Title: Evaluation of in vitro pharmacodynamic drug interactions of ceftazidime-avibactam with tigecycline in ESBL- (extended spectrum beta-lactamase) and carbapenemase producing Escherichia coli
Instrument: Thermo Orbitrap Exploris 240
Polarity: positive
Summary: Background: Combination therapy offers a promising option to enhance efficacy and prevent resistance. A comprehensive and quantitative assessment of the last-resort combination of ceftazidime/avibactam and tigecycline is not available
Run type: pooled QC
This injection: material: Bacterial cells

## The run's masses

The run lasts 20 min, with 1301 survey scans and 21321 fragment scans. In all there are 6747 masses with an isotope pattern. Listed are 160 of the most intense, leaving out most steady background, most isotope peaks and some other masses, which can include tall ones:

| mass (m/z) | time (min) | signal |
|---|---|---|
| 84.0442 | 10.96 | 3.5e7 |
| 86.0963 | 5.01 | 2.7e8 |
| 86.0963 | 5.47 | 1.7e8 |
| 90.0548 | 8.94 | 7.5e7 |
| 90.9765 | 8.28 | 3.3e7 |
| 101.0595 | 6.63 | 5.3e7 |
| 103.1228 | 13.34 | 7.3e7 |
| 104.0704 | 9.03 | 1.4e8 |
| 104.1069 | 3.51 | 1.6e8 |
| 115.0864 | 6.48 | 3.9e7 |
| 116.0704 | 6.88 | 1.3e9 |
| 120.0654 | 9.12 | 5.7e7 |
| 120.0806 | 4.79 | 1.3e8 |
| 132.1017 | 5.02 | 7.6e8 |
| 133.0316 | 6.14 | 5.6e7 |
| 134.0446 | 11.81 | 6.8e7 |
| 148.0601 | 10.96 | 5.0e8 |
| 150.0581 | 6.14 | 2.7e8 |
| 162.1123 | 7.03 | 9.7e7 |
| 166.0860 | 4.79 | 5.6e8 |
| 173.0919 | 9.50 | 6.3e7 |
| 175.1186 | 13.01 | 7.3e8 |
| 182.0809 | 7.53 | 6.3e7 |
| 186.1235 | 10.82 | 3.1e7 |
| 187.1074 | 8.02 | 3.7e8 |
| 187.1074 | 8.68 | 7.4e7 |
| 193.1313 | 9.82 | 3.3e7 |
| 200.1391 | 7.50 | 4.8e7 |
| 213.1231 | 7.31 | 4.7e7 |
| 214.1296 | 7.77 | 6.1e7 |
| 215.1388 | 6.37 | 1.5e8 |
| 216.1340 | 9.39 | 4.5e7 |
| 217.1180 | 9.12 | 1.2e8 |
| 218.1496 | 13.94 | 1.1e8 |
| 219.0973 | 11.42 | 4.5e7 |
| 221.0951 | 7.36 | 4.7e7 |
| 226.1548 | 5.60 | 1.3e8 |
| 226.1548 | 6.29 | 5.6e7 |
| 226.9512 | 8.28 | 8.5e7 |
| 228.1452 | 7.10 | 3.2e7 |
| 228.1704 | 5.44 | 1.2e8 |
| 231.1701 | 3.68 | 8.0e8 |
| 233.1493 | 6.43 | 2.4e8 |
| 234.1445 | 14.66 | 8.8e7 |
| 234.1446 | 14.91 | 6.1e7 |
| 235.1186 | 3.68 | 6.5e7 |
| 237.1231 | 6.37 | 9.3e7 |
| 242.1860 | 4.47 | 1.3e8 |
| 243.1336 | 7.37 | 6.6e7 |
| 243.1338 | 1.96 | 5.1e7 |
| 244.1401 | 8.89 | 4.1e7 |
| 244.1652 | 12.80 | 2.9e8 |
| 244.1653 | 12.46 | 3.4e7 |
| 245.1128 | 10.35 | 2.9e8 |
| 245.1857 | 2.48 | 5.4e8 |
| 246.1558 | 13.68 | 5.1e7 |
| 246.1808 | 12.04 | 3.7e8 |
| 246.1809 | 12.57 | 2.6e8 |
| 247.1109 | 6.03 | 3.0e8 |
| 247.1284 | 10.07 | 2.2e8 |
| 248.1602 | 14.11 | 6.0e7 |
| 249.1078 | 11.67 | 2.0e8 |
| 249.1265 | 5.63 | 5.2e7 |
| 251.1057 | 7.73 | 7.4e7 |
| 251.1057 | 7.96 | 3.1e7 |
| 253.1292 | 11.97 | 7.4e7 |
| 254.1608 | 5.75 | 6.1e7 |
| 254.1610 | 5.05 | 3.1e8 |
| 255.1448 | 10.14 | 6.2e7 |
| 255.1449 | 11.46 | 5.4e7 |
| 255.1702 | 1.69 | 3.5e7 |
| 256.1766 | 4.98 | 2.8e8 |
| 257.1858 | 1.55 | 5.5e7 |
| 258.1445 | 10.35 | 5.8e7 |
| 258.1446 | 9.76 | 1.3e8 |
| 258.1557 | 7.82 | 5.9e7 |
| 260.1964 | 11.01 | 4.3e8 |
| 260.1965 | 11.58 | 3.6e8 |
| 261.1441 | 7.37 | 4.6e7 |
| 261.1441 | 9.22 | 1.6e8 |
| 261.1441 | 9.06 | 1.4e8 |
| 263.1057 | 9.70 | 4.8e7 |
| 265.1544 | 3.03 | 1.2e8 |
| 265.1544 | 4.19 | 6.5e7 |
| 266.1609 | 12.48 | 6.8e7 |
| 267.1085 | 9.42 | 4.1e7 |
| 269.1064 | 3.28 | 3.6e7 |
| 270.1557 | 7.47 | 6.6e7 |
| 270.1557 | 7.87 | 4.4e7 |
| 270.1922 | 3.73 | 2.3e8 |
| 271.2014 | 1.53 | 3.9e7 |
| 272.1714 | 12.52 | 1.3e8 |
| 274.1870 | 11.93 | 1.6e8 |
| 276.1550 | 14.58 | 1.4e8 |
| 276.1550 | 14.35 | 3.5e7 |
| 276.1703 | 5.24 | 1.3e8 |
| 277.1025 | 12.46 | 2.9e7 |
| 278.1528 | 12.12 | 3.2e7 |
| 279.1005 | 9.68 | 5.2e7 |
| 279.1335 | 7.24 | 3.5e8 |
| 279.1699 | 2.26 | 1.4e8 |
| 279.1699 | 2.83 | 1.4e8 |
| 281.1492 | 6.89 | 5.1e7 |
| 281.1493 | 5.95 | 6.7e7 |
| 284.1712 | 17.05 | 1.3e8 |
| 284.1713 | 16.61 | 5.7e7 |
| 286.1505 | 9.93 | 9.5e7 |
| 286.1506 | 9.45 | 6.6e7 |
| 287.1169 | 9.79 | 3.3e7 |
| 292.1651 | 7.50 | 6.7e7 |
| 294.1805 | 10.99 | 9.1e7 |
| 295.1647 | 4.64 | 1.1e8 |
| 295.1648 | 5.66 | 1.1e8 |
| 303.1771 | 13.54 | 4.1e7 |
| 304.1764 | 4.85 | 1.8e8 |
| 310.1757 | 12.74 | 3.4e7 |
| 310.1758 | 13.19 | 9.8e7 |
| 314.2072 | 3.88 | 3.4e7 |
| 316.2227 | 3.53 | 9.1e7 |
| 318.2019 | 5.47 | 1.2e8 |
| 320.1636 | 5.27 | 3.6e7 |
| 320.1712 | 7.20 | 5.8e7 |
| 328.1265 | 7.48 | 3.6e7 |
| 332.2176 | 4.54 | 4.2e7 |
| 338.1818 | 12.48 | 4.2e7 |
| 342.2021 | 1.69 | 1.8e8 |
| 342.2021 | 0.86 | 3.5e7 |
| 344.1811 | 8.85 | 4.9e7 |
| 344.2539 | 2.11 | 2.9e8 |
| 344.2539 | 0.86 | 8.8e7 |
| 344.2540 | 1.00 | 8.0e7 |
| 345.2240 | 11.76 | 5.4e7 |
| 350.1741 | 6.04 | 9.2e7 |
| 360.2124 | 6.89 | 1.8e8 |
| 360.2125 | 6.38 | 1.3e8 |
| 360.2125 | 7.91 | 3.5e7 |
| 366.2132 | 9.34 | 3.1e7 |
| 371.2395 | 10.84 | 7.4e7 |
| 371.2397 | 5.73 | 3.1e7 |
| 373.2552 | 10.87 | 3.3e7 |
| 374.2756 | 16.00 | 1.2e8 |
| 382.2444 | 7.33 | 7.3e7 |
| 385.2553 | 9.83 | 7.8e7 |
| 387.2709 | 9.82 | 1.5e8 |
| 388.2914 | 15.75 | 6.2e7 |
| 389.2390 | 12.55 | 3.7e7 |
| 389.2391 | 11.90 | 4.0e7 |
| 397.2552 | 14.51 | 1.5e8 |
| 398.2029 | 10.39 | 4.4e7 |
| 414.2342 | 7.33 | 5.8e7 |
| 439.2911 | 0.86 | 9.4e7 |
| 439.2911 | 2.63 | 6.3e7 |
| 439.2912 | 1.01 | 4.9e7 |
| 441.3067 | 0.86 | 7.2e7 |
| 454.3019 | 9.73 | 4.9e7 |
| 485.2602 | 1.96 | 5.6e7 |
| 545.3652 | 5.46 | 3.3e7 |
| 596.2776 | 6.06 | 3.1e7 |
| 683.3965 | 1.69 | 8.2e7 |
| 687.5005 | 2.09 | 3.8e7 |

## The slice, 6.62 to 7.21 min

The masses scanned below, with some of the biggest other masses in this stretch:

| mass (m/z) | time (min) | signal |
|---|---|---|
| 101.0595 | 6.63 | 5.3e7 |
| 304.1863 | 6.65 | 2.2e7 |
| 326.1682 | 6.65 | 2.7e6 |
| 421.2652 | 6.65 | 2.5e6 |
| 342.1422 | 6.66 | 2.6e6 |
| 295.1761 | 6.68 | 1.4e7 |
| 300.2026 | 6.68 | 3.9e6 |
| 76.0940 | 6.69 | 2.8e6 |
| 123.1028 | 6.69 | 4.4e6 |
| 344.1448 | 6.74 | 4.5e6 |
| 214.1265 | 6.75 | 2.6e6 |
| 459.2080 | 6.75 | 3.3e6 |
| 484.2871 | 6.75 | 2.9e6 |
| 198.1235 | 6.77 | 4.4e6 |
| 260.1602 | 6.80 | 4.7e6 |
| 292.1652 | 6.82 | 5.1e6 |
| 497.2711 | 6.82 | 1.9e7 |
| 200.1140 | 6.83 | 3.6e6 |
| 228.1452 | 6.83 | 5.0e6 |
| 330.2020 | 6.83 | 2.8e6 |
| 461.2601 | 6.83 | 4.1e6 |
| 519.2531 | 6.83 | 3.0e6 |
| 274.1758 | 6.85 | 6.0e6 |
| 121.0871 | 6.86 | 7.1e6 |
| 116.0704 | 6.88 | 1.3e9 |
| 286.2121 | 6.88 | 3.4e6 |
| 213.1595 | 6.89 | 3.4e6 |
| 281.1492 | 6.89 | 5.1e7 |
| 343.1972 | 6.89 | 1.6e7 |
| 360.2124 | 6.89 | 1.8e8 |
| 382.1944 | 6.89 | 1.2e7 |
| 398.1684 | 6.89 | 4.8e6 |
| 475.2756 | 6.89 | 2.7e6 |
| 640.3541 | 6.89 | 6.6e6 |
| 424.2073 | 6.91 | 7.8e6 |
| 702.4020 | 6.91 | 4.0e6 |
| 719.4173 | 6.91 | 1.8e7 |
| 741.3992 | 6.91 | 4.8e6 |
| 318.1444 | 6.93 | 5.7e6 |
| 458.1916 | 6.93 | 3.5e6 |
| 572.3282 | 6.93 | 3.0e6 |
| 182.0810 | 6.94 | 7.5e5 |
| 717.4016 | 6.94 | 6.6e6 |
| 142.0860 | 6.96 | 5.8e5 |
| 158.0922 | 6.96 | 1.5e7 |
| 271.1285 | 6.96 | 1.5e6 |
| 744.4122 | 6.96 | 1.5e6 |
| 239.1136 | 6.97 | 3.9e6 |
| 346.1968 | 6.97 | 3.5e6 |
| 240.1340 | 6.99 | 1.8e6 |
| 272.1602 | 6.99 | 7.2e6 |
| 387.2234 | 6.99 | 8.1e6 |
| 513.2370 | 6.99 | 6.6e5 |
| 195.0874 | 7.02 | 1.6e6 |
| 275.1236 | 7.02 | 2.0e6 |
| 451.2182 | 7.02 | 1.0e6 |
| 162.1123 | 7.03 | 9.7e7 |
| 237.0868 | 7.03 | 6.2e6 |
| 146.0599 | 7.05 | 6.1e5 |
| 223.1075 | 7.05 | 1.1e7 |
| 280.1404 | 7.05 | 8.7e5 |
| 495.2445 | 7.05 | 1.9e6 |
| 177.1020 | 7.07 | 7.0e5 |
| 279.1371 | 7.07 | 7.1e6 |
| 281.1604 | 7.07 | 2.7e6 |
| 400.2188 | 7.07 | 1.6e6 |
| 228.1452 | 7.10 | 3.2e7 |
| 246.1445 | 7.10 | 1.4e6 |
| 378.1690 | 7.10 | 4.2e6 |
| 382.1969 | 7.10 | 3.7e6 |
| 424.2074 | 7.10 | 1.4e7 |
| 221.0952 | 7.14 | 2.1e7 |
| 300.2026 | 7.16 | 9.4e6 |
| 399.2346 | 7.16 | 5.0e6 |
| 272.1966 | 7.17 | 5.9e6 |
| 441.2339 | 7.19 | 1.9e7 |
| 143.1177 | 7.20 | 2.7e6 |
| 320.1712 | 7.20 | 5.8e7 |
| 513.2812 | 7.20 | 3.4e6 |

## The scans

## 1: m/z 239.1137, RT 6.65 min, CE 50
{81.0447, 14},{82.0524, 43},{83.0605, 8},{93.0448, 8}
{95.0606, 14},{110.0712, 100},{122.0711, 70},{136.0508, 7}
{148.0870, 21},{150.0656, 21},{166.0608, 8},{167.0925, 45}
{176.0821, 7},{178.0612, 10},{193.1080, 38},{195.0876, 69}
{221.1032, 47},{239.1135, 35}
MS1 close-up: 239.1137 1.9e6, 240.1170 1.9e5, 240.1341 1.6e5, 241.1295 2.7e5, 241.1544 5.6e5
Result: Composition C10H15N4O3+; not identified further. (p = 0.99). Class: Carboxylic acids and derivatives. May be an in-source fragment.
Peak assignments: 239.1135 C10H15N4O3+ precursor; 221.1032 C10H13N4O2+ (loss of H2O); 195.0876 C8H11N4O2+ (loss of C2H4O); 193.1080 C9H13N4O+ (loss of CH2O2); 178.0612 C8H8N3O2+ (loss of C2H7NO); 176.0821 C9H10N3O+ (loss of CH5NO2); 167.0925 C7H11N4O+ (loss of C3H4O2); 166.0608 C7H8N3O2+ (loss of C3H7NO); 150.0656 C7H8N3O+ (loss of C3H7NO2); 148.0870 C8H10N3+ (loss of C2H5NO3); 136.0508 C6H6N3O+ (loss of C4H9NO2); 122.0711 C6H8N3+ (loss of C4H7NO3); 110.0712 C5H8N3+ (loss of C5H7NO3); 95.0606 C5H7N2+ (loss of C5H8N2O3); 93.0448 C5H5N2+ (loss of C5H10N2O3); 83.0605 C4H7N2+ (loss of C6H8N2O3); 81.0447 C4H5N2+ (loss of C6H10N2O3)

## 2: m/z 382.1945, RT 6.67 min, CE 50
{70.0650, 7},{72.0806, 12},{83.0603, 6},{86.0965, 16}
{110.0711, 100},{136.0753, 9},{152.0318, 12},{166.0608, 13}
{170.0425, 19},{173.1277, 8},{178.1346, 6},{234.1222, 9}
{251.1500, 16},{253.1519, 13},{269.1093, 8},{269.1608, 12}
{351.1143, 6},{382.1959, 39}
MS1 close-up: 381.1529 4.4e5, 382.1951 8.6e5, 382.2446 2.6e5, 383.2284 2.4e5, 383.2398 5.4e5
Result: C16H29N3NaO6+; most likely C16H29N3O6 as [M+Na]+. No structure assigned. (p = 0.93).
Peak assignments: 382.1959 C16H29N3NaO6+ precursor; 253.1519 C11H22N2NaO3+ (loss of C5H7NO3); 178.1346 C10H16N3+; 173.1277 C8H17N2O2+; 170.0425 C5H9NNaO4+; 166.0608 C7H8N3O2+; 152.0318 C5H7NNaO3+; 136.0753 C8H10NO+; 110.0711 C5H8N3+; 86.0965 C5H12N+; 83.0603 C4H7N2+; 72.0806 C4H10N+; 70.0650 C4H8N+
Ranked candidates for C16H29N3O6 [M+Na]+: Ile-Val-Glu, CCC(C)C(N)C(=O)NC(C(=O)NC(CCC(=O)O)C(=O)O)C(C)C 14%; Leu-Val-Glu, CC(C)CC(N)C(=O)NC(C(=O)NC(CCC(=O)O)C(=O)O)C(C)C 9%; none of these 77%

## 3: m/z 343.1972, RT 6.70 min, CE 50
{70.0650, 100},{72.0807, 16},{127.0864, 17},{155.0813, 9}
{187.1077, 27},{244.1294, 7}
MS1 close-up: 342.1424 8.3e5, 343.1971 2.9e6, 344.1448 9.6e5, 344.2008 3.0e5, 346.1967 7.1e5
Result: C15H27N4O5+; most likely C15H26N4O5 as [M+H]+. No structure assigned. (p = 1.00). Class: Polypeptides.
Peak assignments: 244.1294 C10H18N3O4+ (loss of C5H9NO); 187.1077 C8H15N2O3+ (loss of C7H12N2O2); 155.0813 C7H11N2O2+ (loss of C8H16N2O3); 127.0864 C6H11N2O+; 72.0807 C4H10N+; 70.0650 C4H8N+
Ranked candidates for C15H26N4O5 [M+H]+: CC(NC(=O)C1CCCN1C(=O)CNC(=O)C(N)C(C)C)C(=O)O (in silico) 23%; none of these 77%

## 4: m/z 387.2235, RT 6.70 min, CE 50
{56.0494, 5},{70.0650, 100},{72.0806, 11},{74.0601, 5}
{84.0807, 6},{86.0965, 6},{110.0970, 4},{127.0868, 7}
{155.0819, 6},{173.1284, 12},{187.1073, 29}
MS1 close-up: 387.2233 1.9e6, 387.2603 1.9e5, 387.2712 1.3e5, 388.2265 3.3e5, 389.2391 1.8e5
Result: C17H31N4O6+; most likely C17H30N4O6 as [M+H]+. No structure assigned. (p = 0.98).
Peak assignments: 187.1073 C8H15N2O3+; 173.1284 C8H17N2O2+; 155.0819 C7H11N2O2+; 127.0868 C6H11N2O+; 110.0970 C7H12N+; 86.0965 C5H12N+; 84.0807 C5H10N+; 74.0601 C3H8NO+; 72.0806 C4H10N+; 70.0650 C4H8N+; 56.0494 C3H6N+
Ranked candidates for C17H30N4O6 [M+H]+: CC(NC(=O)C1CCCN1C(=O)C(NC(=O)C(N)C(C)O)C(C)C)C(=O)O (in silico) 18%; CC(C)C(NC(=O)C(N)C(C)O)C(=O)N1CCCC1C(=O)N(C)CC(=O)O 6%; none of these 76%

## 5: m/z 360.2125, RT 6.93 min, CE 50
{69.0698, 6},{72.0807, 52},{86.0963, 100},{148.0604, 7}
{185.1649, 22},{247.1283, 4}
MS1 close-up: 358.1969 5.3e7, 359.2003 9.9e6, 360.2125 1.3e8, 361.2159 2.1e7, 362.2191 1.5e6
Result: This mass peaks at the same time as that of scan 2, and together they fit one molecule, C16H29N3O6, as [M+Na]+ there and [M+H]+ here. [M+H]+ of C16H29N3O6; a weak lead is Ile-Val-Glu, CCC(C)C(N)C(=O)NC(C(=O)NC(CCC(=O)O)C(=O)O)C(C)C or something close to it. (p = 0.52). Class: Polypeptides.
Peak assignments: 247.1283 C10H19N2O5+ (loss of C6H11NO); 185.1649 C10H21N2O+ (loss of C6H9NO5); 148.0604 C5H10NO4+; 86.0963 C5H12N+; 72.0807 C4H10N+; 69.0698 C5H9+
Ranked candidates for C16H29N3O6 [M+H]+: Ile-Val-Glu, CCC(C)C(N)C(=O)NC(C(=O)NC(CCC(=O)O)C(=O)O)C(C)C 42%; Leu-Val-Glu, CC(C)CC(N)C(=O)NC(C(=O)NC(CCC(=O)O)C(=O)O)C(C)C 6%; Val-Ile-Glu, CCC(C)C(NC(=O)C(N)C(C)C)C(=O)NC(CCC(=O)O)C(=O)O 4%; none of these 48%

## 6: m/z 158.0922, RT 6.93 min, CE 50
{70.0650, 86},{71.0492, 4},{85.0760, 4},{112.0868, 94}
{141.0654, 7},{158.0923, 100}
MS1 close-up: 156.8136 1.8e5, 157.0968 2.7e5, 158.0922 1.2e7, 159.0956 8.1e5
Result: Composition C6H12N3O2+; not identified further. (p = 1.00). Class: Carboxylic acids and derivatives.
Peak assignments: 158.0923 C6H12N3O2+ precursor; 141.0654 C6H9N2O2+ (loss of NH3); 112.0868 C5H10N3+ (loss of CH2O2); 85.0760 C4H9N2+ (loss of C2H3NO2); 71.0492 C4H7O+ (loss of C2H5N3O); 70.0650 C4H8N+ (loss of C2H4N2O2)

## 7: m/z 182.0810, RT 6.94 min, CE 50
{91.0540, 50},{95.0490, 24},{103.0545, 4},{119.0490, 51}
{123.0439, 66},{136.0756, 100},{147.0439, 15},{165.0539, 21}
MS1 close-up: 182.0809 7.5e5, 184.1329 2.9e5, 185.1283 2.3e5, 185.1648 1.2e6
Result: Neutral formula C9H11NO3 ([M+H]+); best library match Tyrosine, SMILES C(c1ccc(O)cc1)C(N)C(=O)O. No standard was run, so an isomer is possible. Belongs to Carboxylic acids and derivatives.
Peak assignments: 165.0539 C9H9O3+ (loss of NH3); 147.0439 C9H7O2+ (loss of H2O + NH3); 136.0756 C8H10NO+ (loss of CH2O2); 123.0439 C7H7O2+ (loss of C2H5NO); 119.0490 C8H7O+ (loss of CH5NO2); 103.0545 C8H7+ (loss of CH5NO3); 95.0490 C6H7O+ (loss of C3H5NO2); 91.0540 C7H7+ (loss of C2H5NO3)

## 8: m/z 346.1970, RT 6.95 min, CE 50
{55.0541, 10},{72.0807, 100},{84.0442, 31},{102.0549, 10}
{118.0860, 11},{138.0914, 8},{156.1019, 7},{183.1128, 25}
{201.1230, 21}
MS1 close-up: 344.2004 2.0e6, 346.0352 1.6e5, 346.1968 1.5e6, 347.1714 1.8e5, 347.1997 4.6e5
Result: C15H28N3O6+; most likely C15H27N3O6 as [M+H]+. No structure assigned. (p = 1.00).
Peak assignments: 201.1230 C9H17N2O3+ (loss of C6H11NO3); 183.1128 C9H15N2O2+ (loss of C6H13NO4); 156.1019 C8H14NO2+ (loss of C7H14N2O4); 138.0914 C8H12NO+; 118.0860 C5H12NO2+; 102.0549 C4H8NO2+; 84.0442 C4H6NO+; 72.0807 C4H10N+; 55.0541 C4H7+
Ranked candidates for C15H27N3O6 [M+H]+: Glu-Val-Val, CC(C)C(NC(=O)C(NC(=O)C(N)CCC(=O)O)C(C)C)C(=O)O 49%; Val-Glu-Val, CC(C)C(N)C(=O)NC(CCC(=O)O)C(=O)NC(C(=O)O)C(C)C 6%; none of these 45%

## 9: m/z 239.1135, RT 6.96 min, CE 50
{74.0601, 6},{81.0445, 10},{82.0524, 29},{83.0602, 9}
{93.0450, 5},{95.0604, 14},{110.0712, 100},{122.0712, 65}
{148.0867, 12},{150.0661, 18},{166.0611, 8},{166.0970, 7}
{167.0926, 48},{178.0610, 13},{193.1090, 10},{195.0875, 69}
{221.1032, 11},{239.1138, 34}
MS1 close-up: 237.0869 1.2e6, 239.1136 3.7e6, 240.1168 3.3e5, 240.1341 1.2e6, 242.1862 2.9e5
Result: C10H15N4O3+; most likely C10H14N4O3 as [M+H]+. No structure assigned. (p = 0.86).
Peak assignments: 239.1138 C10H15N4O3+ precursor; 221.1032 C10H13N4O2+ (loss of H2O); 195.0875 C8H11N4O2+ (loss of C2H4O); 193.1090 C9H13N4O+ (loss of CH2O2); 178.0610 C8H8N3O2+ (loss of C2H7NO); 167.0926 C7H11N4O+ (loss of C3H4O2); 166.0970 C8H12N3O+ (loss of C2H3NO2); 166.0611 C7H8N3O2+ (loss of C3H7NO); 150.0661 C7H8N3O+ (loss of C3H7NO2); 148.0867 C8H10N3+ (loss of C2H5NO3); 122.0712 C6H8N3+ (loss of C4H7NO3); 110.0712 C5H8N3+ (loss of C5H7NO3); 95.0604 C5H7N2+ (loss of C5H8N2O3); 93.0450 C5H5N2+ (loss of C5H10N2O3); 83.0602 C4H7N2+ (loss of C6H8N2O3); 81.0445 C4H5N2+ (loss of C6H10N2O3); 74.0601 C3H8NO+ (loss of C7H7N3O2)
Ranked candidates: CC(O)C1NC(=O)C(Cc2cnc[nH]2)NC1=O as [M+H]+ (in silico) 13%; Thr-His, CC(O)C(N)C(=O)NC(Cc1cnc[nH]1)C(=O)O as [M+H-H2O]+ 10%; none of these 77%

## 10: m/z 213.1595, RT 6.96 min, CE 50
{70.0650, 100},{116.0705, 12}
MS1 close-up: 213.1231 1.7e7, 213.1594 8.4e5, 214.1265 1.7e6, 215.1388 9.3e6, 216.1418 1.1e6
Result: Composition C11H21N2O2+; not identified further. (p = 0.99).
Peak assignments: 116.0705 C5H10NO2+ (loss of C6H11N); 70.0650 C4H8N+ (loss of C7H13NO2)

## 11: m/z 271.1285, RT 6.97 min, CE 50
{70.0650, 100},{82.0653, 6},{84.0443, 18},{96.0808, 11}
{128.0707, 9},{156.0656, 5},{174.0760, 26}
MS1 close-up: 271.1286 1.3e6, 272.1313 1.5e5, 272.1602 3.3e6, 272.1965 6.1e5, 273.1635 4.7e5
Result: C12H19N2O5+; most likely C12H18N2O5 as [M+H]+. No structure assigned. (p = 0.78).
Peak assignments: 174.0760 C7H12NO4+ (loss of C5H7NO); 156.0656 C7H10NO3+ (loss of C5H9NO2); 128.0707 C6H10NO2+ (loss of C6H9NO3); 96.0808 C6H10N+ (loss of C6H9NO5); 84.0443 C4H6NO+ (loss of C8H13NO4); 82.0653 C5H8N+ (loss of C7H11NO5); 70.0650 C4H8N+

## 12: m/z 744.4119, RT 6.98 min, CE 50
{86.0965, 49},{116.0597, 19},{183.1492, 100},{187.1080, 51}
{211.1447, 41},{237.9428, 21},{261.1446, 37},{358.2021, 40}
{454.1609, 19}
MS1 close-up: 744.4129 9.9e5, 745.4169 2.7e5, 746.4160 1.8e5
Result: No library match. No formula scored well. Small ions: 86.0965 C5H12N+. Commonly read as 86.0965 (leucine or isoleucine immonium), though other structures fit.

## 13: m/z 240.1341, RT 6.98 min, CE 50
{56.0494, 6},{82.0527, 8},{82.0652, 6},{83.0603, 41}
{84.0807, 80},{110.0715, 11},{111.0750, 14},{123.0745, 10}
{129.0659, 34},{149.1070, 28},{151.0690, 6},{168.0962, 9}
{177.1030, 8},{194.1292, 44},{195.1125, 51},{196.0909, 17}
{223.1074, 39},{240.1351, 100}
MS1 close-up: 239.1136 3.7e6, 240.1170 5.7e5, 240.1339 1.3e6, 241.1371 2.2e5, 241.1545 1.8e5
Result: Composition C11H18N3O3+; not identified further. (p = 0.99).
Peak assignments: 240.1351 C11H18N3O3+ precursor; 223.1074 C11H15N2O3+ (loss of NH3); 195.1125 C10H15N2O2+ (loss of CH3NO); 194.1292 C10H16N3O+ (loss of CH2O2); 177.1030 C10H13N2O+ (loss of CH5NO2); 149.1070 C9H13N2+ (loss of C2H5NO3); 129.0659 C5H9N2O2+ (loss of C6H9NO); 110.0715 C5H8N3+ (loss of C6H10O3); 84.0807 C5H10N+ (loss of C6H8N2O3); 83.0603 C4H7N2+ (loss of C7H11NO3); 82.0652 C5H8N+ (loss of C6H10N2O3); 56.0494 C3H6N+ (loss of C8H12N2O3)

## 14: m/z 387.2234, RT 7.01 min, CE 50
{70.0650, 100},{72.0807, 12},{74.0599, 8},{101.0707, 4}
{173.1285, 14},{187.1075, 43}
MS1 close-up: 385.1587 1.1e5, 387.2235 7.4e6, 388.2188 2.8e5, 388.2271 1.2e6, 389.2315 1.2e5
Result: C17H31N4O6+; most likely C17H30N4O6 as [M+H]+. No structure assigned. (p = 1.00).
Peak assignments: 187.1075 C8H15N2O3+; 173.1285 C8H17N2O2+; 101.0707 C4H9N2O+; 74.0599 C3H8NO+; 72.0807 C4H10N+; 70.0650 C4H8N+
Ranked candidates for C17H30N4O6 [M+H]+: CC(NC(=O)C1CCCN1C(=O)C(NC(=O)C(N)C(C)O)C(C)C)C(=O)O (in silico) 18%; CC(C)C(NC(=O)C(N)C(C)O)C(=O)N1CCCC1C(=O)N(C)CC(=O)O 6%; none of these 76%

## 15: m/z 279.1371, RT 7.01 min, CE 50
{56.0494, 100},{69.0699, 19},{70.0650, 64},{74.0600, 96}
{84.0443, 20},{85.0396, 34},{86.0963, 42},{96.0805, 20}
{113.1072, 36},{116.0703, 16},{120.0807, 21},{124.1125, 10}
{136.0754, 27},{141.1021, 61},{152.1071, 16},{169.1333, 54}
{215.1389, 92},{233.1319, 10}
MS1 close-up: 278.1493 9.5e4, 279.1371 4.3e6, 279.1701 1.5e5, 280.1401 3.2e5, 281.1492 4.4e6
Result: C11H23N2O4S+; most likely C11H22N2O4S as [M+H]+. No structure assigned. (p = 0.99). Class: Carboxylic acids and derivatives.
Peak assignments: 233.1319 C10H21N2O2S+ (loss of CH2O2); 215.1389 C10H19N2O3+ (loss of CH4OS); 169.1333 C9H17N2O+ (loss of C2H6O3S); 152.1071 C9H14NO+; 141.1021 C7H13N2O+ (loss of C4H10O3S); 136.0754 C8H10NO+; 124.1125 C8H14N+ (loss of C3H9NO4S); 120.0807 C8H10N+; 116.0703 C5H10NO2+ (loss of C6H13NO2S); 113.1072 C6H13N2+ (loss of C5H10O4S); 96.0805 C6H10N+ (loss of C5H13NO4S); 86.0963 C5H12N+ (loss of C6H11NO4S); 85.0396 C3H5N2O+ (loss of C8H18O3S); 84.0443 C4H6NO+ (loss of C7H17NO3S); 74.0600 C3H8NO+; 70.0650 C4H8N+; 69.0699 C5H9+; 56.0494 C3H6N+

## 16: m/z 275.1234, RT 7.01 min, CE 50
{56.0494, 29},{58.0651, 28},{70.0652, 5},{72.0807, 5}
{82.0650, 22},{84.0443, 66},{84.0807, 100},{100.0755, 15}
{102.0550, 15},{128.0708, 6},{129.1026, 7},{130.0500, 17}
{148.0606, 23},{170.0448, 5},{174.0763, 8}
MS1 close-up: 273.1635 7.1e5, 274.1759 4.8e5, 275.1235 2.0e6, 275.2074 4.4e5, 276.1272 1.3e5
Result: C11H19N2O6+; most likely C11H18N2O6 as [M+H]+. No structure assigned. (p = 0.97). Class: Carboxylic acids and derivatives.
Peak assignments: 174.0763 C7H12NO4+ (loss of C4H7NO2); 170.0448 C7H8NO4+ (loss of C4H11NO2); 148.0606 C5H10NO4+ (loss of C6H9NO2); 130.0500 C5H8NO3+ (loss of C6H11NO3); 129.1026 C6H13N2O+ (loss of C5H6O5); 128.0708 C6H10NO2+ (loss of C5H9NO4); 102.0550 C4H8NO2+ (loss of C7H11NO4); 100.0755 C5H10NO+ (loss of C6H9NO5); 84.0807 C5H10N+ (loss of C6H9NO6); 84.0443 C4H6NO+ (loss of C7H13NO5); 82.0650 C5H8N+ (loss of C6H11NO6); 72.0807 C4H10N+; 70.0652 C4H8N+; 58.0651 C3H8N+; 56.0494 C3H6N+

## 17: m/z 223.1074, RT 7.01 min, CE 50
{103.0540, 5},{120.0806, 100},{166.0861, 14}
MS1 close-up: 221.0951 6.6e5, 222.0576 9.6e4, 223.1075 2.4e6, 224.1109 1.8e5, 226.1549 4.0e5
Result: C11H14N2O3, seen as [M+H]+. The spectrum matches Glycyl-L-phenylalanine, NCC(=O)NC(Cc1ccccc1)C(=O)O (MSI level 2). Stereochemistry is not determined. Class: Carboxylic acids and derivatives.
Peak assignments: 166.0861 C9H12NO2+ (piece *NC(Cc1ccccc1)C(=O)O); 120.0806 C8H10N+ phenylalanine immonium; 103.0540 C8H7+ (loss of C3H8N2O3)

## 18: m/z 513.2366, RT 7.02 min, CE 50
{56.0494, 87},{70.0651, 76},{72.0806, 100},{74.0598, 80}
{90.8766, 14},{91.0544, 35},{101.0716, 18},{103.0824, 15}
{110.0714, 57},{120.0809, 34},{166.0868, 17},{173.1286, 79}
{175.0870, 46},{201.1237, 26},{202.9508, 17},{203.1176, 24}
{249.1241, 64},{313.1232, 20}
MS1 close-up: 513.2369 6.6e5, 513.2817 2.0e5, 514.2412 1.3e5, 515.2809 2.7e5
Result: C23H37N4O7S+; most likely C23H36N4O7S as [M+H]+. No structure assigned. (p = 0.94).
Peak assignments: 249.1241 C13H17N2O3+; 203.1176 C12H15N2O+; 201.1237 C9H17N2O3+; 175.0870 C10H11N2O+; 173.1286 C8H17N2O2+; 166.0868 C9H12NO2+; 120.0809 C8H10N+; 110.0714 C5H8N3+; 101.0716 C4H9N2O+; 91.0544 C7H7+; 74.0598 C3H8NO+; 72.0806 C4H10N+; 70.0651 C4H8N+; 56.0494 C3H6N+

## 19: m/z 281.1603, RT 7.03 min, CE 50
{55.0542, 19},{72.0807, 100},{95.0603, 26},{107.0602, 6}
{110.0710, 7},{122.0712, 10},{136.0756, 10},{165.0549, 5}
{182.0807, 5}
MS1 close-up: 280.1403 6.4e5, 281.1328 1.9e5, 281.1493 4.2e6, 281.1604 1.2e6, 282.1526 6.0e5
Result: Composition C13H21N4O3+; not identified further. This ion alone may not settle the call. (p = 0.94).
Peak assignments: 182.0807 C9H12NO3+ (loss of C4H9N3); 165.0549 C9H9O3+ (loss of C4H12N4); 136.0756 C8H10NO+ (loss of C5H11N3O2); 122.0712 C6H8N3+ (loss of C7H13NO3); 110.0710 C5H8N3+ (loss of C8H13NO3); 107.0602 C6H7N2+ (loss of C7H14N2O3); 95.0603 C5H7N2+ (loss of C8H14N2O3); 72.0807 C4H10N+; 55.0542 C4H7+

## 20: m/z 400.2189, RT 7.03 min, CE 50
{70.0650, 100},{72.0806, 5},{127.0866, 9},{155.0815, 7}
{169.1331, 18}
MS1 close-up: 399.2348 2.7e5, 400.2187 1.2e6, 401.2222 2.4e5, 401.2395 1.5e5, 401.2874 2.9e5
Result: C17H30N5O6+; most likely C17H29N5O6 as [M+H]+. No structure assigned. (p = 1.00). Class: Polypeptides.
Peak assignments: 169.1331 C9H17N2O+; 155.0815 C7H11N2O2+; 127.0866 C6H11N2O+; 72.0806 C4H10N+; 70.0650 C4H8N+
Ranked candidates for C17H29N5O6 [M+H]+: CC(N)C(=O)NCC(=O)N1CCCC1C(=O)NC(C(=O)NCC(=O)O)C(C)C (in silico) 15%; CC(NC(=O)CN)C(=O)N1CCCC1C(=O)NC(C(=O)NCC(=O)O)C(C)C (in silico) 3%; none of these 82%

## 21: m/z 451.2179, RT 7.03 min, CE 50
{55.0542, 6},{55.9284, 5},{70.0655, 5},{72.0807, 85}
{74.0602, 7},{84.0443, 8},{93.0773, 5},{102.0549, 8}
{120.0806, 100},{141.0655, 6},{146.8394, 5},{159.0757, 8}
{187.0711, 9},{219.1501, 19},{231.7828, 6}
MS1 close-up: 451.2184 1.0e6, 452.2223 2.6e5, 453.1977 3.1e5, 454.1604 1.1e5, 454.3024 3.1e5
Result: Composition C21H31N4O7+; not identified further. (p = 1.00). Class: Polypeptides.
Peak assignments: 187.0711 C7H11N2O4+; 159.0757 C6H11N2O3+; 141.0655 C6H9N2O2+; 120.0806 C8H10N+; 102.0549 C4H8NO2+; 84.0443 C4H6NO+; 74.0602 C3H8NO+; 72.0807 C4H10N+; 70.0655 C4H8N+; 55.0542 C4H7+

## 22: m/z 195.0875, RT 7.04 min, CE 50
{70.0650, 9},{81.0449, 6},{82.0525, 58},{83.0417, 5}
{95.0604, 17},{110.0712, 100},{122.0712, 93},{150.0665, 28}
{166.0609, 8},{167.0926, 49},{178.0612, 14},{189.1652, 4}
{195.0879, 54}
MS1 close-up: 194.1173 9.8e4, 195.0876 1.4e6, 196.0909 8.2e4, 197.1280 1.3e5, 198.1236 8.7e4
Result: Comes out with scan 9, whose fragments include this mass, so it may be a piece formed before the scan. From this scan alone: Composition C8H11N4O2+; not identified further. (p = 1.00). Class: Carboxylic acids and derivatives. May be an in-source fragment.
Peak assignments: 195.0879 C8H11N4O2+ precursor; 178.0612 C8H8N3O2+ (loss of NH3); 167.0926 C7H11N4O+ (loss of CO); 166.0609 C7H8N3O2+ (loss of CH3N); 150.0665 C7H8N3O+ (loss of CH3NO); 122.0712 C6H8N3+ (loss of C2H3NO2); 110.0712 C5H8N3+ (loss of C3H3NO2); 95.0604 C5H7N2+ (loss of C3H4N2O2); 81.0449 C4H5N2+ (loss of C4H6N2O2); 70.0650 C4H8N+ (loss of C4H3N3O2)

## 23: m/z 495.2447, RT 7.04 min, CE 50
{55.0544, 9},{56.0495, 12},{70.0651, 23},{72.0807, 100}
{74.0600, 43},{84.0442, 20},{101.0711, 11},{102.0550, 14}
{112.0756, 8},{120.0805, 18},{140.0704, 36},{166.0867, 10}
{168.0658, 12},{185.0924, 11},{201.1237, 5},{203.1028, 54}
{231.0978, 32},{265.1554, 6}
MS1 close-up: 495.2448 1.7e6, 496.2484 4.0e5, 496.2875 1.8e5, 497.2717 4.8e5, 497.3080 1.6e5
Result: C23H35N4O8+; most likely C23H34N4O8 as [M+H]+. No structure assigned. (p = 1.00).
Peak assignments: 265.1554 C14H21N2O3+; 231.0978 C9H15N2O5+; 203.1028 C8H15N2O4+; 201.1237 C9H17N2O3+; 185.0924 C8H13N2O3+; 168.0658 C8H10NO3+; 166.0867 C9H12NO2+; 140.0704 C7H10NO2+; 120.0805 C8H10N+; 112.0756 C6H10NO+; 102.0550 C4H8NO2+; 101.0711 C4H9N2O+; 84.0442 C4H6NO+; 74.0600 C3H8NO+; 72.0807 C4H10N+; 70.0651 C4H8N+; 56.0495 C3H6N+; 55.0544 C4H7+
Ranked candidates for C23H34N4O8 [M+H]+: CC(C)C(NC(=O)C(CCC(=O)O)NC(=O)C(N)C(C)O)C(=O)NC(Cc1ccccc1)C(=O)O (in silico) 22%; none of these 78%

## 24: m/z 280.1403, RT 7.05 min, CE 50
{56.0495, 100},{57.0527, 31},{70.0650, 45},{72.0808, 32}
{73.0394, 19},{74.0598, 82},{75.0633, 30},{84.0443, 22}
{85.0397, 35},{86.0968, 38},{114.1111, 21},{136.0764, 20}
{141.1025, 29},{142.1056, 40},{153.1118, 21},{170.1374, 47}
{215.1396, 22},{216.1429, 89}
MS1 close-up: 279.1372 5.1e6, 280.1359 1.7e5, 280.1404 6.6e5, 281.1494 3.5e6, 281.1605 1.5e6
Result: Composition C12H18N5O3+; not identified further. This ion alone may not settle the call. (p = 0.95).
Peak assignments: 141.1025 C7H13N2O+ (loss of C5H5N3O2); 136.0764 C8H10NO+ (loss of C4H8N4O2); 86.0968 C5H12N+ (loss of C7H6N4O3); 85.0397 C3H5N2O+ (loss of C9H13N3O2); 84.0443 C4H6NO+ (loss of C8H12N4O2); 74.0598 C3H8NO+; 73.0394 C2H5N2O+; 72.0808 C4H10N+; 70.0650 C4H8N+; 56.0495 C3H6N+

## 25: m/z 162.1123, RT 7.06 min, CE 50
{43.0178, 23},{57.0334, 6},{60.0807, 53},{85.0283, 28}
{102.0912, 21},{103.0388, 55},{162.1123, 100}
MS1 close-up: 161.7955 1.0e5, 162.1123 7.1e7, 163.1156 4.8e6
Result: Composition C7H16NO3+; not identified further. (p = 1.00). Class: Organonitrogen compounds.
Peak assignments: 162.1123 C7H16NO3+ precursor; 103.0388 C4H7O3+ (loss of C3H9N); 102.0912 C5H12NO+ (loss of C2H4O2); 85.0283 C4H5O2+; 60.0807 C3H10N+ (loss of C4H6O3); 57.0334 C3H5O+ (loss of C4H11NO2); 43.0178 C2H3O+ (loss of C5H13NO2)

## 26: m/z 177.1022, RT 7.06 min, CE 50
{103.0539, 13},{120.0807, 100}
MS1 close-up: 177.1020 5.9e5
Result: Composition C10H13N2O+; not identified further. May be an in-source fragment. (p = 1.00).
Peak assignments: 120.0807 C8H10N+ (loss of C2H3NO); 103.0539 C8H7+ (loss of C2H6N2O)

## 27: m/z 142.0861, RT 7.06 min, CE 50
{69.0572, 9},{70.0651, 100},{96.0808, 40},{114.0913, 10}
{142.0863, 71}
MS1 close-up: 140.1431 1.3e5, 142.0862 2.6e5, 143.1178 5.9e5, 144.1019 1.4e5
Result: Composition C7H12NO2+; not identified further. (p = 1.00).
Peak assignments: 142.0863 C7H12NO2+ precursor; 114.0913 C6H12NO+ (loss of CO); 96.0808 C6H10N+ (loss of CH2O2); 70.0651 C4H8N+ (loss of C3H4O2)
Ranked candidates for C7H11NO2 [M+H]+: CC1OC(=O)C2CCCN12 14%; none of these 86%

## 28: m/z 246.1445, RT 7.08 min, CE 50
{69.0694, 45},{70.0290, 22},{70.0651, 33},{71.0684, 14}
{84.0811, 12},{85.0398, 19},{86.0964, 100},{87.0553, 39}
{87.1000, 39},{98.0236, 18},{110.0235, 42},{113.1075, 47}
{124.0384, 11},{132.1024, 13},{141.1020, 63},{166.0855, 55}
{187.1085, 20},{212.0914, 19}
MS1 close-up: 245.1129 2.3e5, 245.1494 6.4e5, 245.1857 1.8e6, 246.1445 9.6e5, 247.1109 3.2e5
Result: [M+H]+ of C10H19N3O4; a weak lead is Asn-Leu, CC(C)CC(NC(=O)C(N)CC(N)=O)C(=O)O or something close to it. (p = 0.60). Class: Carboxylic acids and derivatives.
Peak assignments: 187.1085 C8H15N2O3+ (loss of C2H5NO); 166.0855 C9H12NO2+; 141.1020 C7H13N2O+ (loss of C3H7NO3); 132.1024 C6H14NO2+ (loss of C4H6N2O2); 124.0384 C6H6NO2+; 113.1075 C6H13N2+ (loss of C4H7NO4); 110.0235 C5H4NO2+; 98.0236 C4H4NO2+ (loss of C6H16N2O2); 87.0553 C3H7N2O+ (loss of C7H13NO3); 86.0964 C5H12N+ (loss of C5H8N2O4); 85.0398 C3H5N2O+ (loss of C7H15NO3); 84.0811 C5H10N+ (loss of C5H10N2O4); 70.0651 C4H8N+ (loss of C6H12N2O4); 70.0290 C3H4NO+ (loss of C7H16N2O3); 69.0694 C5H9+ (loss of C5H11N3O4)

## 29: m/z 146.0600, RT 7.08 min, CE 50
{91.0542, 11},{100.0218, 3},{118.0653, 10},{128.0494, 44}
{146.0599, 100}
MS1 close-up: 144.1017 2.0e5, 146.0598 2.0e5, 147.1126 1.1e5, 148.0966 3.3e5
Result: Composition C9H8NO+; not identified further. May be an in-source fragment. (p = 1.00).
Peak assignments: 146.0599 C9H8NO+ precursor; 128.0494 C9H6N+ (loss of H2O); 118.0653 C8H8N+ (loss of CO); 91.0542 C7H7+ (loss of C2HNO)

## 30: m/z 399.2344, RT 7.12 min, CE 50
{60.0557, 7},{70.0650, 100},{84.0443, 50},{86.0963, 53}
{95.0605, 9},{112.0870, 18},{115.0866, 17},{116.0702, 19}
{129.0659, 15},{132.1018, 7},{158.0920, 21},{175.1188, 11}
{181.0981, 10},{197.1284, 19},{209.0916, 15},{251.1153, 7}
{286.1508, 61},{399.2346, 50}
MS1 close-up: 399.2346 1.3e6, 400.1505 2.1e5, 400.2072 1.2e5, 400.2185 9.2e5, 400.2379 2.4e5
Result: C17H30N6O5, [M+H]+: Pyroglutamylisoleucylarginine or an isomer (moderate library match). CCC(C)C(NC(=O)C1CCC(=O)N1)C(=O)NC(CCCN=C(N)N)C(=O)O.
Peak assignments: 399.2346 C17H31N6O5+ precursor; 197.1284 C10H17N2O2+; 175.1188 C6H15N4O2+; 158.0920 C6H12N3O2+; 129.0659 C5H9N2O2+; 116.0702 C5H10NO2+; 115.0866 C5H11N2O+; 112.0870 C5H10N3+; 95.0605 C5H7N2+; 86.0963 C5H12N+; 84.0443 C4H6NO+; 70.0650 C4H8N+

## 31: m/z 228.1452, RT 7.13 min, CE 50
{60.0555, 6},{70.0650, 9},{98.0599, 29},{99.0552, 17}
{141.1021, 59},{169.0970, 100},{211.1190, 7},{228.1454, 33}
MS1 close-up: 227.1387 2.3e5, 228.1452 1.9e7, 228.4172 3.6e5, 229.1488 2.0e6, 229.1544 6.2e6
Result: C9H18N5O2+; most likely C9H17N5O2 as [M+H]+. No structure assigned. (p = 0.98). Class: Carboxylic acids and derivatives.
Peak assignments: 228.1454 C9H18N5O2+ precursor; 211.1190 C9H15N4O2+ (loss of NH3); 169.0970 C8H13N2O2+ (loss of CH5N3); 141.1021 C7H13N2O+ (loss of C2H5N3O); 99.0552 C4H7N2O+ (loss of C5H11N3O); 98.0599 C5H8NO+ (loss of C4H10N4O); 70.0650 C4H8N+ (loss of C5H10N4O2)
Ranked candidates for C9H17N5O2 [M+H]+: CC1NC(=O)C(CCCNC(=N)N)NC1=O (in silico) 15%; none of these 85%

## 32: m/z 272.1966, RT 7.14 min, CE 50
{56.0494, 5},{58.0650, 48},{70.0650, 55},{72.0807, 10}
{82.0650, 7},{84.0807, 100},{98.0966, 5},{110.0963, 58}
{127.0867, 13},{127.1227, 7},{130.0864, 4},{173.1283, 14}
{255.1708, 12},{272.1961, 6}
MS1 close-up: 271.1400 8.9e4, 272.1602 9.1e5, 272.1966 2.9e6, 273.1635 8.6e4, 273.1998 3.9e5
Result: C13H26N3O3+; most likely C13H25N3O3 as [M+H]+. No structure assigned. (p = 0.87). Class: Carboxylic acids and derivatives.
Peak assignments: 272.1961 C13H26N3O3+ precursor; 255.1708 C13H23N2O3+ (loss of NH3); 173.1283 C8H17N2O2+ (loss of C5H9NO); 130.0864 C6H12NO2+ (loss of C7H14N2O); 127.1227 C7H15N2+ (loss of C6H11NO3); 127.0867 C6H11N2O+ (loss of C7H15NO2); 110.0963 C7H12N+ (loss of C6H14N2O3); 98.0966 C6H12N+ (loss of C7H14N2O3); 84.0807 C5H10N+ (loss of C8H16N2O3); 82.0650 C5H8N+ (loss of C8H18N2O3); 72.0807 C4H10N+; 70.0650 C4H8N+; 58.0650 C3H8N+; 56.0494 C3H6N+

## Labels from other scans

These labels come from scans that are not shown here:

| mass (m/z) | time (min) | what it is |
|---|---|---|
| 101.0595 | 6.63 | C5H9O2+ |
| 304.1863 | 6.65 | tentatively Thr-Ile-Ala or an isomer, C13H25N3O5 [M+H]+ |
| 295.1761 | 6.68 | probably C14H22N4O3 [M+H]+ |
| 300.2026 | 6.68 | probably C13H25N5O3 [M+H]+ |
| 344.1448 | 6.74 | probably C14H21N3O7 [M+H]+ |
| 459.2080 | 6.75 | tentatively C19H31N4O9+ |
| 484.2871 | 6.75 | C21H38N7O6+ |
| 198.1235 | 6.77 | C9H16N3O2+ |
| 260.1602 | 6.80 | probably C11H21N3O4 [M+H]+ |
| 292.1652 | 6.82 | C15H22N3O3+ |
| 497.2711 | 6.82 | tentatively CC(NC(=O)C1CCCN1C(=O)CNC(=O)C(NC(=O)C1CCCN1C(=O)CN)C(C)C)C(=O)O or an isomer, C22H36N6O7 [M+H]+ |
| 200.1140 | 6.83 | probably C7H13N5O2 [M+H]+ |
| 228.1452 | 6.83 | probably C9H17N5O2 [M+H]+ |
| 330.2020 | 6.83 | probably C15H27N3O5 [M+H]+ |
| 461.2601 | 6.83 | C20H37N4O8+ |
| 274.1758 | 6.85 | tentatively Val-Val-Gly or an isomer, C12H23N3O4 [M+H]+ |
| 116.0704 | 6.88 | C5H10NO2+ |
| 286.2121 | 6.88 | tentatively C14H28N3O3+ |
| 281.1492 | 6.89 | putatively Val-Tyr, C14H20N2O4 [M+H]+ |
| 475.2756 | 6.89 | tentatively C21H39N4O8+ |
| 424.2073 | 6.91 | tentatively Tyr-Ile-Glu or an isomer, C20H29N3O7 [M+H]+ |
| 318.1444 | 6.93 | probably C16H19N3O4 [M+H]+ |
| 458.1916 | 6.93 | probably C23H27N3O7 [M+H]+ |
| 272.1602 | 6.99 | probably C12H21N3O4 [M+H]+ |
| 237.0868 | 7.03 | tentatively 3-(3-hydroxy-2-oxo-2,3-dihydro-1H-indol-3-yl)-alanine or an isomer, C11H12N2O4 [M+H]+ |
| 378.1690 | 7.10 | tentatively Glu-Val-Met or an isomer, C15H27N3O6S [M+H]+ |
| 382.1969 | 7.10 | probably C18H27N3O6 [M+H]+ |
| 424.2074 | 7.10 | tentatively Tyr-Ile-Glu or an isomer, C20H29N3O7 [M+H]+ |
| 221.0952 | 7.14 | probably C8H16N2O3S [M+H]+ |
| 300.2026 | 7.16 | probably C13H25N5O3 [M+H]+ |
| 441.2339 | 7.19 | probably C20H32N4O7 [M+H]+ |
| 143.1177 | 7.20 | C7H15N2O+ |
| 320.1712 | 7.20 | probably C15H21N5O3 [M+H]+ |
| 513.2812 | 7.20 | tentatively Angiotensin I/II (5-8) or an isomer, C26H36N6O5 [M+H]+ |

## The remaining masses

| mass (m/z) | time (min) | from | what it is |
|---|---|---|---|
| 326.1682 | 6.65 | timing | probably [M+Na]+ of the molecule that gives 304.1863 (tentatively Thr-Ile-Ala or an isomer) |
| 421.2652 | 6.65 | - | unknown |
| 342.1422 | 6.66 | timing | probably [M+K]+ of the molecule that gives 304.1863 (tentatively Thr-Ile-Ala or an isomer) |
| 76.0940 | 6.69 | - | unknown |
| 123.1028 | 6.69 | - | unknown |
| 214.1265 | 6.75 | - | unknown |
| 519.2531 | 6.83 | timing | probably [M+Na]+ of the molecule that gives 497.2711 (C22H36N6O7) |
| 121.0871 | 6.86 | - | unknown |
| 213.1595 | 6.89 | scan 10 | C11H21N2O2+ |
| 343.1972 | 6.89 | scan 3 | probably C15H26N4O5 [M+H]+ |
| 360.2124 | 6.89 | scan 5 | tentatively Ile-Val-Glu or an isomer, C16H29N3O6 [M+H]+ |
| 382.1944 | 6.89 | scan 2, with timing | probably [M+Na]+ of the molecule that gives 360.2124 (tentatively Ile-Val-Glu or an isomer) |
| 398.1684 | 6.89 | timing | probably [M+K]+ of the molecule that gives 360.2124 (tentatively Ile-Val-Glu or an isomer) |
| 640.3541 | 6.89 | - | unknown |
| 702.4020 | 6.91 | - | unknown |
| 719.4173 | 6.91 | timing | probably [2M+H]+ of the molecule that gives 360.2124 (tentatively Ile-Val-Glu or an isomer) |
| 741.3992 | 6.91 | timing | probably [2M+Na]+ of the molecule that gives 360.2124 (tentatively Ile-Val-Glu or an isomer) |
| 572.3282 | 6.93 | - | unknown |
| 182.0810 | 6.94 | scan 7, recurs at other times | putatively Tyrosine, C9H11NO3 [M+H]+ (perhaps background, or a peak's tail) |
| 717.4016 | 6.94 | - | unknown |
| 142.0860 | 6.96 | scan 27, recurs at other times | C7H12NO2+ (perhaps background, or a peak's tail) |
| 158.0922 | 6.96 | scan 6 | C6H12N3O2+ |
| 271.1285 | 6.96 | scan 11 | probably C12H18N2O5 [M+H]+ |
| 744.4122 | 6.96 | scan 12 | unknown |
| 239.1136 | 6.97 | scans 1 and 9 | probably C10H14N4O3 [M+H]+ |
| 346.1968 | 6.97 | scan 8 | probably C15H27N3O6 [M+H]+ |
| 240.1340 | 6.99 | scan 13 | C11H18N3O3+ |
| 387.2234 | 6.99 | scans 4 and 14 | probably C17H30N4O6 [M+H]+ |
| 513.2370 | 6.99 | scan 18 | probably C23H36N4O7S [M+H]+ |
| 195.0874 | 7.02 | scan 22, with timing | C8H11N4O2+, probably an in-source fragment of the molecule that gives 239.1136 (C10H14N4O3) |
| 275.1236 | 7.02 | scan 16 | probably C11H18N2O6 [M+H]+ |
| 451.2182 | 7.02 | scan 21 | C21H31N4O7+ |
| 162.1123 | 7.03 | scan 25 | C7H16NO3+ |
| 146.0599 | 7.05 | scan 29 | C9H8NO+ |
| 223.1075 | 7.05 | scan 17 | putatively Glycyl-L-phenylalanine, C11H14N2O3 [M+H]+ |
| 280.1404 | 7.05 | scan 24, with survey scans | probably an isotope peak of 279.1371, and not the ion that its scan alone suggests |
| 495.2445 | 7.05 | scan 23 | probably C23H34N4O8 [M+H]+ |
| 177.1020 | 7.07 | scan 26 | C10H13N2O+ |
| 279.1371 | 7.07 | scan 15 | probably C11H22N2O4S [M+H]+ |
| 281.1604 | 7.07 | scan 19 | probably C13H21N4O3+ |
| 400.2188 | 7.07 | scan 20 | probably C17H29N5O6 [M+H]+ |
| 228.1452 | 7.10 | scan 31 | probably C9H17N5O2 [M+H]+ |
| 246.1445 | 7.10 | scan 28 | tentatively Asn-Leu or an isomer, C10H19N3O4 [M+H]+ |
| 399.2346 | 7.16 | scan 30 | tentatively Pyroglutamylisoleucylarginine or an isomer, C17H30N6O5 [M+H]+ |
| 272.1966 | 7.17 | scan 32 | probably C13H25N3O3 [M+H]+ |

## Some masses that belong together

- At 6.65 min, 3 masses probably come from one molecule, tentatively Thr-Ile-Ala or an isomer (C13H25N3O5): 304.1863 [M+H]+, 326.1682 [M+Na]+ and 342.1422 [M+K]+.
- At 6.82 min, 2 masses probably come from one molecule, tentatively CC(NC(=O)C1CCCN1C(=O)CNC(=O)C(NC(=O)C1CCCN1C(=O)CN)C(C)C)C(=O)O or an isomer (C22H36N6O7): 497.2711 [M+H]+ and 519.2531 [M+Na]+.
- At 6.89 min, 5 masses probably come from one molecule, tentatively Ile-Val-Glu or an isomer (C16H29N3O6): 360.2124 [M+H]+, 382.1944 [M+Na]+, 398.1684 [M+K]+, 719.4173 [2M+H]+ and 741.3992 [2M+Na]+.
- At 6.97 min, 2 masses probably come from one molecule, C10H14N4O3: 239.1136 [M+H]+ and 195.0874 fragment.